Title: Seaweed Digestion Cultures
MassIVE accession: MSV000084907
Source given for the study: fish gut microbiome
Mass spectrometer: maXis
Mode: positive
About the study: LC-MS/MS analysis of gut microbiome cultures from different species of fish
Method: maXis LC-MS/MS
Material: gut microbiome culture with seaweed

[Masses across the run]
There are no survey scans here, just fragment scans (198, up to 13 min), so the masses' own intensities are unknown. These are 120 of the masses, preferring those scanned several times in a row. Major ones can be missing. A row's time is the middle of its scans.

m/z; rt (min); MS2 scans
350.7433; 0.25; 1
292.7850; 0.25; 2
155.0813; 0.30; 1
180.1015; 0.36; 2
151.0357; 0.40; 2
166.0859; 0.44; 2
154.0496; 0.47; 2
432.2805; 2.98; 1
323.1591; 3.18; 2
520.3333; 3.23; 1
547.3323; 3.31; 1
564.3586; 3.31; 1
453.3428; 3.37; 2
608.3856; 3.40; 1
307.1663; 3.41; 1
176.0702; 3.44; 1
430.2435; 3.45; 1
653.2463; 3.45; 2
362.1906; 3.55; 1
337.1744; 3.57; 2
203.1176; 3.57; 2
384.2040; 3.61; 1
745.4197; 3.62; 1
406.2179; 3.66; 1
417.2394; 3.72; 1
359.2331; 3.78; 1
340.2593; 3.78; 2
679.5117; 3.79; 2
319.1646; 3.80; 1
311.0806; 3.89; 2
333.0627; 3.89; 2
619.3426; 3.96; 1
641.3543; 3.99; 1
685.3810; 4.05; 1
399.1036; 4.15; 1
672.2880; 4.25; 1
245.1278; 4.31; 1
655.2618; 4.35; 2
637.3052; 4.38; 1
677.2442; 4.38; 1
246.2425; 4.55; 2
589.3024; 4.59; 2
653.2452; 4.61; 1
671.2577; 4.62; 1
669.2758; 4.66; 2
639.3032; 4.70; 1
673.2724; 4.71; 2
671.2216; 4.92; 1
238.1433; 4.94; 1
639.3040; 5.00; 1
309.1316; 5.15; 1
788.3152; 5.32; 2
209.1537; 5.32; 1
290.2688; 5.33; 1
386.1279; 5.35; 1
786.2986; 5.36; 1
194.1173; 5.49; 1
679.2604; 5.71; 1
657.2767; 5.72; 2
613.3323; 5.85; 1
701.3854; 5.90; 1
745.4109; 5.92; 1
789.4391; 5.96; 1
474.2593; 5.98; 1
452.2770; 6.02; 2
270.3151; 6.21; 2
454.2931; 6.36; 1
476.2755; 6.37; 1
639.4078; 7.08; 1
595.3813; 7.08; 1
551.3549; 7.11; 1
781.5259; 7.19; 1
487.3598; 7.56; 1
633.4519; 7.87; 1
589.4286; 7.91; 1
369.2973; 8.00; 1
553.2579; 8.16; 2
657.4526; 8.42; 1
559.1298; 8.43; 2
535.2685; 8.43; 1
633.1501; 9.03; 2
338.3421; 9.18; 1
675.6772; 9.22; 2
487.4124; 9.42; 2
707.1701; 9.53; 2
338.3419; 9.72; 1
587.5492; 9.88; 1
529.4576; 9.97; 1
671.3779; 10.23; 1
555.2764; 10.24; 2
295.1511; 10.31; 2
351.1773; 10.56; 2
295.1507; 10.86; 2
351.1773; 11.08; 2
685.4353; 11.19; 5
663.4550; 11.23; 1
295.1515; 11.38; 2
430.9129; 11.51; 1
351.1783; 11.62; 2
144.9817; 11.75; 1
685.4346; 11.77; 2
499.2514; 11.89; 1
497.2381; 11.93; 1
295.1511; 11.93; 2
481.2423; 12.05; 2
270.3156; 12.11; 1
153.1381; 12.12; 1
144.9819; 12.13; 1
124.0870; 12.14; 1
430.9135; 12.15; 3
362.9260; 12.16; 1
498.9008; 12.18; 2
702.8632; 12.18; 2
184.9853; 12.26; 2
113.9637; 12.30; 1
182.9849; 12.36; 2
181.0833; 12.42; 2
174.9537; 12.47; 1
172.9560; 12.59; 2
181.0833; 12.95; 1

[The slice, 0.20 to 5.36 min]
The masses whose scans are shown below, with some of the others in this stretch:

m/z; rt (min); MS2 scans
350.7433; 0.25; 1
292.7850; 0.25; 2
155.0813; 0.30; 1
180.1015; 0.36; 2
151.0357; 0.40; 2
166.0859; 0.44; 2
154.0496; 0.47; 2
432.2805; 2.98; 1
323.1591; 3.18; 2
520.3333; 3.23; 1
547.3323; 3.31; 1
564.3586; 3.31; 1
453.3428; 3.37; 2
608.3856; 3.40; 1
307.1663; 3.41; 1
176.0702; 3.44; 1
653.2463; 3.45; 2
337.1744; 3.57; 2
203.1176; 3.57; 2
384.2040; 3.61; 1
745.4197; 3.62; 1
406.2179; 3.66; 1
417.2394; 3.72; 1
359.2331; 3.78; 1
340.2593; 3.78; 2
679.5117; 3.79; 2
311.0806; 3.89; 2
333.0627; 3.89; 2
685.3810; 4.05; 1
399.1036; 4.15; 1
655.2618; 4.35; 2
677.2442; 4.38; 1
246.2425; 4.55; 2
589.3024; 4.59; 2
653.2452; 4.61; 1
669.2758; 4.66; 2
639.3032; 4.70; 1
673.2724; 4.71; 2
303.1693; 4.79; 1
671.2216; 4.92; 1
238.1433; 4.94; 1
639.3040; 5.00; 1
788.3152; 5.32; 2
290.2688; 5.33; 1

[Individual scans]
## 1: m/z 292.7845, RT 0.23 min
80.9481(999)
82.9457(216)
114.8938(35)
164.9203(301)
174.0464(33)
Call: Reads as inorganic or metal-containing ion.

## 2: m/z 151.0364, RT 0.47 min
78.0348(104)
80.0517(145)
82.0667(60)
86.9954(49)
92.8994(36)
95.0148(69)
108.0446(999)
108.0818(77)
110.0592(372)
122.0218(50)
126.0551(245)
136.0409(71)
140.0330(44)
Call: No confident formula. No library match.

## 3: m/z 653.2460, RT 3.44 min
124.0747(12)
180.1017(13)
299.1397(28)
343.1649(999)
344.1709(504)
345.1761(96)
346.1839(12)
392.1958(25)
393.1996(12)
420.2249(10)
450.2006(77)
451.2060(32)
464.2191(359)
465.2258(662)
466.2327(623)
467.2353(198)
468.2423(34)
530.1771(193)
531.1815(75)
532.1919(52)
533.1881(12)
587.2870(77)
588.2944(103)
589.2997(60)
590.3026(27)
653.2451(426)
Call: Tentative composition C33H41N4O6S2+.
Fragment ions:
- 653.2451 C33H41N4O6S2+ (precursor)
- 589.2997 C33H41N4O6+ loss of S2
- 587.2870 C33H39N4O6+ loss of H2S2

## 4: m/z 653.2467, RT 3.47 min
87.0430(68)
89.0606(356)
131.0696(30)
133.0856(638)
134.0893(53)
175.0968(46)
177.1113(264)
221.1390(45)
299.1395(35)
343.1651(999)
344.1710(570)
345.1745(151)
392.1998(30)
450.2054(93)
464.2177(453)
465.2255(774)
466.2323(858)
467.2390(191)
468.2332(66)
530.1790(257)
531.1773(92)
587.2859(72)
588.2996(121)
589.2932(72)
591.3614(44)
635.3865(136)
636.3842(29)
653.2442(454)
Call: By mass alone: 89.0606 C4H9O2+, 87.0430 C4H7O2+. Commonly read as 89.0606 (polyethylene glycol unit), though other structures fit. Formula candidates: C35H38N2NaO9+, score 0.09. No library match.

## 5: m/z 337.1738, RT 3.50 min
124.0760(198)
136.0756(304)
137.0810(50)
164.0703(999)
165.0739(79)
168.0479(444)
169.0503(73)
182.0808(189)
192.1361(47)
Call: Tentative composition C17H25N2O5+.
Fragment ions:
- 182.0808 C9H12NO3+
- 164.0703 C9H10NO2+
- 136.0756 C8H10NO+
- 124.0760 C7H10NO+

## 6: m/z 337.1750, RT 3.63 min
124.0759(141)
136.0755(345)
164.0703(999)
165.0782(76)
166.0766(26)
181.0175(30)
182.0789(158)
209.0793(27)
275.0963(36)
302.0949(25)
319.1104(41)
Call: Tentative composition C17H25N2O5+.
Fragment ions:
- 164.0703 C9H10NO2+
- 136.0755 C8H10NO+
- 124.0759 C7H10NO+

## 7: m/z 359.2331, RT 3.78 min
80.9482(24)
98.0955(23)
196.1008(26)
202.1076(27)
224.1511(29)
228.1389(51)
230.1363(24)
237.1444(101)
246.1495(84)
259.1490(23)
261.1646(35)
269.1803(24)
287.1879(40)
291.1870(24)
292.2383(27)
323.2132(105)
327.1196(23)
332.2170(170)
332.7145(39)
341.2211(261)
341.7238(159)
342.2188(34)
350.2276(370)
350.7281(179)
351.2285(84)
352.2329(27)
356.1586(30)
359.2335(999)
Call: Mass differences fit H2O to 341.2211, 2 H2O to 323.2132. By mass alone: 98.0955 C6H12N+. No confident formula. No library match.

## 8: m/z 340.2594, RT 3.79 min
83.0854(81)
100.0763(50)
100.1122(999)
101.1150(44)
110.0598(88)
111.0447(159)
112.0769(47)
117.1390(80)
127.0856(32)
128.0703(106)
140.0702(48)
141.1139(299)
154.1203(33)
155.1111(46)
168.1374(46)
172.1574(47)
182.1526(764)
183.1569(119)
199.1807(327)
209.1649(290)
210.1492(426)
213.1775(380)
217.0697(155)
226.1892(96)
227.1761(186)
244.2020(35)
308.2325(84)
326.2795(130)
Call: Tentative composition C18H34N3O3+.
Structure candidates for C18H33N3O3 [M+H]+, most likely first:
- O=C1CCCCCNC(=O)CCCCC(=O)NCCCCCCN1 (in silico), p=23%
- none of these, p=77%
Fragment ions:
- 308.2325 C17H30N3O2+ loss of CH4O
- 227.1761 C12H23N2O2+
- 226.1892 C12H24N3O+
- 210.1492 C12H20NO2+
- 209.1649 C12H21N2O+
- 199.1807 C11H23N2O+
- 182.1526 C11H20NO+
- 168.1374 C10H18NO+
- 140.0702 C7H10NO2+
- 128.0703 C6H10NO2+
- 117.1390 C6H17N2+
- 112.0769 C6H10NO+
- 111.0447 C6H7O2+
- 110.0598 C6H8NO+
- 100.1122 C6H14N+
- 100.0763 C5H10NO+
- 83.0854 C6H11+

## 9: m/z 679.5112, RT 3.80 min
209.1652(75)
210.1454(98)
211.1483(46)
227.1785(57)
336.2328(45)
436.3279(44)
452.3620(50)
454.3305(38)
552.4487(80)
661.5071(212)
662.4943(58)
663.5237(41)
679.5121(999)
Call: [M+H]+ of C36H66N6O6; best candidate, uncertain: O=C1CCCCC(=O)NCCCCCCNC(=O)CCCCC(=O)NCCCCCCNC(=O)CCCCC(=O)NCCCCCCN1.
Structure candidates for C36H66N6O6 [M+H]+, most likely first:
- O=C1CCCCC(=O)NCCCCCCNC(=O)CCCCC(=O)NCCCCCCNC(=O)CCCCC(=O)NCCCCCCN1, p=55%
- none of these, p=45%
Fragment ions:
- 679.5121 C36H67N6O6+ (precursor)
- 661.5071 C36H65N6O5+ loss of H2O
- 454.3305 C24H44N3O5+
- 452.3620 C24H46N5O3+
- 436.3279 C23H42N5O3+
- 336.2328 C23H30NO+
- 227.1785 C17H23+
- 210.1454 C7H20N3O4+
- 209.1652 C12H21N2O+

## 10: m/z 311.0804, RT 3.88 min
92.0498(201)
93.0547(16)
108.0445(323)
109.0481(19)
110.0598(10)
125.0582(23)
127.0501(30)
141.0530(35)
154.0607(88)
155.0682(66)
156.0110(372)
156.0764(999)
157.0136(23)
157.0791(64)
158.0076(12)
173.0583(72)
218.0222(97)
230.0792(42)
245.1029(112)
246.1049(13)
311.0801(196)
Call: [M+H]+ of C12H14N4O4S, probably Sulfadimethoxine, COc1cc(NS(=O)(=O)c2ccc(N)cc2)nc(OC)n1. Class: Benzene and substituted derivatives.
Structure candidates for C12H14N4O4S [M+H]+, most likely first:
- Sulfadimethoxine, COc1cc(NS(=O)(=O)c2ccc(N)cc2)nc(OC)n1, p=79%
- sulphamoprine, COc1cc(OC)nc(NS(=O)(=O)c2ccc(N)cc2)n1, p=9%
- Sulfadoxine, COc1ncnc(NS(=O)(=O)c2ccc(N)cc2)c1OC, p=5%
- none of these, p=7%
Fragment ions:
- 311.0801 C12H15N4O4S+ (precursor)
- 245.1029 C12H13N4O2+ loss of H2O2S
- 218.0222 C6H8N3O4S+ (piece *S(=O)(=O)Nc1cc(OC)nc(OC)n1)
- 156.0764 C6H10N3O2+ (piece *Nc1cc(OC)nc(OC)n1)
- 156.0110 C6H6NO2S+ (piece *S(=O)(=O)c1ccc(N)cc1)
- 154.0607 C6H8N3O2+ (piece *Nc1cc(OC)nc(OC)n1)
- 108.0445 C6H6NO+
- 92.0498 C6H6N+ (piece *c1ccc(N)cc1)

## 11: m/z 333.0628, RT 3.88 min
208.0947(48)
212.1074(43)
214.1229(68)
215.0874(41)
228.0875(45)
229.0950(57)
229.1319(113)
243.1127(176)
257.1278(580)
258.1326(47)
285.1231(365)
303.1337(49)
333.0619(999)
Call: Comes out with scan 10, and the two masses fit one molecule, C12H14N4O4S, as [M+H]+ there and [M+Na]+ here. The ion is then C12H14N4NaO4S+.

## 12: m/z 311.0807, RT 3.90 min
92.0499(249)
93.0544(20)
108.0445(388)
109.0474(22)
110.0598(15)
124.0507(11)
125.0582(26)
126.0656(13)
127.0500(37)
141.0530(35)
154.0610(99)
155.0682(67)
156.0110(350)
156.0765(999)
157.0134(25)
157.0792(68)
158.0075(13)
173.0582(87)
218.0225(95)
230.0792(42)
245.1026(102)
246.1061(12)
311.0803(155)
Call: [M+H]+ of C12H14N4O4S, probably Sulfadimethoxine, COc1cc(NS(=O)(=O)c2ccc(N)cc2)nc(OC)n1. Class: Benzene and substituted derivatives.
Structure candidates for C12H14N4O4S [M+H]+, most likely first:
- Sulfadimethoxine, COc1cc(NS(=O)(=O)c2ccc(N)cc2)nc(OC)n1, p=79%
- sulphamoprine, COc1cc(OC)nc(NS(=O)(=O)c2ccc(N)cc2)n1, p=9%
- Sulfadoxine, COc1ncnc(NS(=O)(=O)c2ccc(N)cc2)c1OC, p=5%
- none of these, p=7%
Fragment ions:
- 311.0803 C12H15N4O4S+ (precursor)
- 245.1026 C12H13N4O2+ loss of H2O2S
- 218.0225 C6H8N3O4S+ (piece *S(=O)(=O)Nc1cc(OC)nc(OC)n1)
- 156.0765 C6H10N3O2+ (piece *Nc1cc(OC)nc(OC)n1)
- 156.0110 C6H6NO2S+ (piece *S(=O)(=O)c1ccc(N)cc1)
- 154.0610 C6H8N3O2+ (piece *Nc1cc(OC)nc(OC)n1)
- 108.0445 C6H6NO+
- 92.0499 C6H6N+ (piece *c1ccc(N)cc1)

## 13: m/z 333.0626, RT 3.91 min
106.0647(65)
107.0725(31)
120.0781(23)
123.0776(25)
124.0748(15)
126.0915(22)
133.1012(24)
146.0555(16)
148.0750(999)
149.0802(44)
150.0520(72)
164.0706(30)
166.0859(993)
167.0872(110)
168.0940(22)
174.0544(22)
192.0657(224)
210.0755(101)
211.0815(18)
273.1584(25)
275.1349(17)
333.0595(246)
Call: Appears at about the same time as scan 10, and together they fit one molecule, C12H14N4O4S, as [M+H]+ there and [M+Na]+ here. [M+Na]+ of C12H14N4O4S, probably Sulfadimethoxine, COc1cc(NS(=O)(=O)c2ccc(N)cc2)nc(OC)n1. Class: Benzene and substituted derivatives. Another ion of the same compound would help confirm this.
Fragment ions:
- 333.0595 C12H14N4NaO4S+ (precursor)
- 192.0657 C10H10NO3+
- 166.0859 C9H12NO2+
- 148.0750 C9H10NO+
- 106.0647 C7H8N+

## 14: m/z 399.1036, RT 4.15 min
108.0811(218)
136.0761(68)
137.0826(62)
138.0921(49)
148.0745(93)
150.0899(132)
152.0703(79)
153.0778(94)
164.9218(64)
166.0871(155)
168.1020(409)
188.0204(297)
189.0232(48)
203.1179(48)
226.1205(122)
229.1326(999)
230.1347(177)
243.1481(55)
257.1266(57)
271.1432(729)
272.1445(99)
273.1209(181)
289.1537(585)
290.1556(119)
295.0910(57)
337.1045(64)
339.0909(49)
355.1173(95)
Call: By mass alone: 108.0811 C7H10N+. Formula candidates: C17H23N2O5S2+, score 0.12. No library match.

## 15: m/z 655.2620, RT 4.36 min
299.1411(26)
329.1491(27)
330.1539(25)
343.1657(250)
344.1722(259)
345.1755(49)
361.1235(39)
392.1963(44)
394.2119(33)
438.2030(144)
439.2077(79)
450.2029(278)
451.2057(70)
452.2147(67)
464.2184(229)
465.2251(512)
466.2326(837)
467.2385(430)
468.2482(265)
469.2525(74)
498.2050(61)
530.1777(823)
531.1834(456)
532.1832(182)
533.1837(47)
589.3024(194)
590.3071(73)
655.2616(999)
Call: Formula candidates: C35H40N2NaO9+, score 0.08. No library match.

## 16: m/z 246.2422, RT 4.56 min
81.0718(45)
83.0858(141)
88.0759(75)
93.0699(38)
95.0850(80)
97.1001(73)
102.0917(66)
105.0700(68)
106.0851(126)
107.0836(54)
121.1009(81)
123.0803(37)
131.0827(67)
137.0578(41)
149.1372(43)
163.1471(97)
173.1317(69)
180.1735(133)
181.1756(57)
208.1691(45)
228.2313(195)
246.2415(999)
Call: Tentative composition C14H32NO2+.
Fragment ions:
- 246.2415 C14H32NO2+ (precursor)
- 228.2313 C14H30NO+ loss of H2O
- 180.1735 C12H22N+
- 121.1009 C9H13+
- 106.0851 C4H12NO2+
- 102.0917 C5H12NO+
- 97.1001 C7H13+
- 95.0850 C7H11+
- 93.0699 C7H9+
- 88.0759 C4H10NO+
- 83.0858 C6H11+

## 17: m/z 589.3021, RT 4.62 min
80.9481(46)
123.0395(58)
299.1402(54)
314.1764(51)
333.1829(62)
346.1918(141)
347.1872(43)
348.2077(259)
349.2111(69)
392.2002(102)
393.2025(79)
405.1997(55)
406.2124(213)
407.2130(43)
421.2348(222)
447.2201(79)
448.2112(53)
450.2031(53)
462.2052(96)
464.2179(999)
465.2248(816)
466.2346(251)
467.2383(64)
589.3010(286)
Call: C33H41N4O6+; most likely C33H40N4O6 as [M+H]+. No structure assigned. Class: Tetrapyrroles and derivatives.
Structure candidates for C33H40N4O6 [M+H]+, most likely first:
- CC=C1C(=CC2=NC(=Cc3[nH]c(CC4NC(=O)C(CC)=C4C)c(C)c3CCC(=O)O)C(CCC(=O)O)=C2C)NC(=O)C1C (in silico), p=13%
- none of these, p=87%
Fragment ions:
- 589.3010 C33H41N4O6+ (precursor)
- 465.2248 C28H33O6+
- 448.2112 C27H30NO5+
- 406.2124 C24H28N3O3+
- 405.1997 C21H29N2O6+
- 348.2077 C22H26N3O+
- 346.1918 C22H24N3O+
- 314.1764 C19H24NO3+
- 123.0395 C2H7N2O4+

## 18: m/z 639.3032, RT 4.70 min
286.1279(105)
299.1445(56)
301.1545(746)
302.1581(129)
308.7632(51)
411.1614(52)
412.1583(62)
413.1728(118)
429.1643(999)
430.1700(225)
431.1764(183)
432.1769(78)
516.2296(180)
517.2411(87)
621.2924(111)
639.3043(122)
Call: Mass differences fit H2O to 621.2924. Formula candidates: C33H43N4O9+, score 0.16. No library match.

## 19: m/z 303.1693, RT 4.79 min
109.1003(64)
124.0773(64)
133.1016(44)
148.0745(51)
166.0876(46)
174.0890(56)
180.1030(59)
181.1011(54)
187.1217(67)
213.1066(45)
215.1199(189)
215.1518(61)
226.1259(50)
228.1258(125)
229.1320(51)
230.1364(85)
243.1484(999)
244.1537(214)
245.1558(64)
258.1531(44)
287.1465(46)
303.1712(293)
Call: [M+H]+ of C17H22N2O3; a weak lead is CCC1=C(C)C(=O)NC1=Cc1[nH]c(C)c(CCC(=O)O)c1C or something close to it. Class: Tetrapyrroles and derivatives.
Structure candidates for C17H22N2O3 [M+H]+, most likely first:
- CCC1=C(C)C(=O)NC1=Cc1[nH]c(C)c(CCC(=O)O)c1C, p=20%
- CCC1=C(CC)C(=Cc2[nH]cc(CCC(=O)O)c2C)NC1=O, p=4%
- CCC1=C(C)C(=O)NC1=Cc1cc(C)c(CCCC(=O)O)[nH]1, p=3%
- none of these, p=73%
Fragment ions:
- 303.1712 C17H23N2O3+ (precursor)
- 243.1484 C15H19N2O+ loss of C2H4O2
- 187.1217 C12H15N2+
- 181.1011 C14H13+
- 180.1030 C10H14NO2+
- 166.0876 C9H12NO2+
- 148.0745 C9H10NO+
- 133.1016 C10H13+
- 109.1003 C8H13+

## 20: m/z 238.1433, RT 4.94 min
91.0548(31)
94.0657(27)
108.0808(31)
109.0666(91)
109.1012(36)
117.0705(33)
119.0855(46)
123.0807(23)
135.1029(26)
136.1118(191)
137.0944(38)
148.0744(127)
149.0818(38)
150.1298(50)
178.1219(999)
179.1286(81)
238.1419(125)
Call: C13H20NO3+; most likely C13H19NO3 as [M+H]+. No structure assigned.
Fragment ions:
- 238.1419 C13H20NO3+ (precursor)
- 178.1219 C11H16NO+ loss of C2H4O2
- 148.0744 C9H10NO+ loss of C4H10O2
- 136.1118 C9H14N+
- 119.0855 C9H11+

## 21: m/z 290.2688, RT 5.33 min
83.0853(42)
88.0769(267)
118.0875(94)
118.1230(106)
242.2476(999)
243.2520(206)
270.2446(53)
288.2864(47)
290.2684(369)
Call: Tentative composition C16H36NO3+.
Structure candidates for C16H36NO3 [M]+, most likely first:
- dodecyl-hydroxy-bis(2-hydroxyethyl)azanium, CCCCCCCCCCCC[N+](O)(CCO)CCO, p=43%
- none of these, p=57%
Fragment ions:
- 290.2684 C16H36NO3+ (precursor)
- 242.2476 C15H32NO+ loss of CH4O2
- 118.1230 C6H16NO+
- 118.0875 C5H12NO2+
- 88.0769 C4H10NO+
- 83.0853 C6H11+

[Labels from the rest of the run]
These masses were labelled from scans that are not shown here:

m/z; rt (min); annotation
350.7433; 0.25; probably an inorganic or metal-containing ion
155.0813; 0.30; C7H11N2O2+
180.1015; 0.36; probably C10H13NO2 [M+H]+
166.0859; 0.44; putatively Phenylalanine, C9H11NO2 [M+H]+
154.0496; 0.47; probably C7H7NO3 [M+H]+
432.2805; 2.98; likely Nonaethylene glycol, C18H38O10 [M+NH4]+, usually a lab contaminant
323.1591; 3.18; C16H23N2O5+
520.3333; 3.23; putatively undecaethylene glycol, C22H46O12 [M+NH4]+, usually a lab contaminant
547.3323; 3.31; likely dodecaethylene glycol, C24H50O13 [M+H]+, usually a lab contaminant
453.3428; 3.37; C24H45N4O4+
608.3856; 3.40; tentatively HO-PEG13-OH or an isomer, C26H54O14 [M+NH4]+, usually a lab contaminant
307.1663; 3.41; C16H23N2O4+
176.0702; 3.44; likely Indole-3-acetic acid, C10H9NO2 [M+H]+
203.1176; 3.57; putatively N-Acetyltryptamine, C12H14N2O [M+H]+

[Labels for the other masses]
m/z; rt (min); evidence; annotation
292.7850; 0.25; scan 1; probably an inorganic or metal-containing ion
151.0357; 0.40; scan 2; unassigned
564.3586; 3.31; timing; probably [M+NH4]+ of the molecule that gives 547.3323 (likely dodecaethylene glycol), usually a lab contaminant
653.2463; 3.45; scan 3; tentatively C33H41N4O6S2+
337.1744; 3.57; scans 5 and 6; tentatively C17H25N2O5+
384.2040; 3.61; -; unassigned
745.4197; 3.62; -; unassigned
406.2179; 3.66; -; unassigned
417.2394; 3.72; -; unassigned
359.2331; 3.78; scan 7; unassigned
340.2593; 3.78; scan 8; tentatively C18H34N3O3+
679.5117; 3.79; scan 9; tentatively O=C1CCCCC(=O)NCCCCCCNC(=O)CCCCC(=O)NCCCCCCNC(=O)CCCCC(=O)NCCCCCCN1, C36H66N6O6 [M+H]+, usually a lab contaminant
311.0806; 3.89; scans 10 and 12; likely Sulfadimethoxine, C12H14N4O4S [M+H]+, often an added standard
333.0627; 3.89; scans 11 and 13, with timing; probably [M+Na]+ of the molecule that gives 311.0806 (likely Sulfadimethoxine), often an added standard
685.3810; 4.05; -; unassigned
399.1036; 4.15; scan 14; unassigned
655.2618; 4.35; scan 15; unassigned
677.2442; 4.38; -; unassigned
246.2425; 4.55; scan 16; tentatively C14H32NO2+
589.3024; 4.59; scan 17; probably C33H40N4O6 [M+H]+
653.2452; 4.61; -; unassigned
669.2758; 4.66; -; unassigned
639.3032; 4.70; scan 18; unassigned
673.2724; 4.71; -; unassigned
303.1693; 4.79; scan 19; tentatively CCC1=C(C)C(=O)NC1=Cc1[nH]c(C)c(CCC(=O)O)c1C or an isomer, C17H22N2O3 [M+H]+
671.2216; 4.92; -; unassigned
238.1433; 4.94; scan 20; probably C13H19NO3 [M+H]+
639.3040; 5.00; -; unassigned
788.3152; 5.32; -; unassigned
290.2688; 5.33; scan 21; tentatively C16H36NO3+

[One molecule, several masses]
- At 3.31 min, 2 masses probably come from one molecule, likely dodecaethylene glycol (C24H50O13), usually a lab contaminant: 547.3323 [M+H]+ and 564.3586 [M+NH4]+.
- At 3.89 min, 2 masses probably come from one molecule, likely Sulfadimethoxine (C12H14N4O4S), often an added standard: 311.0806 [M+H]+ and 333.0627 [M+Na]+.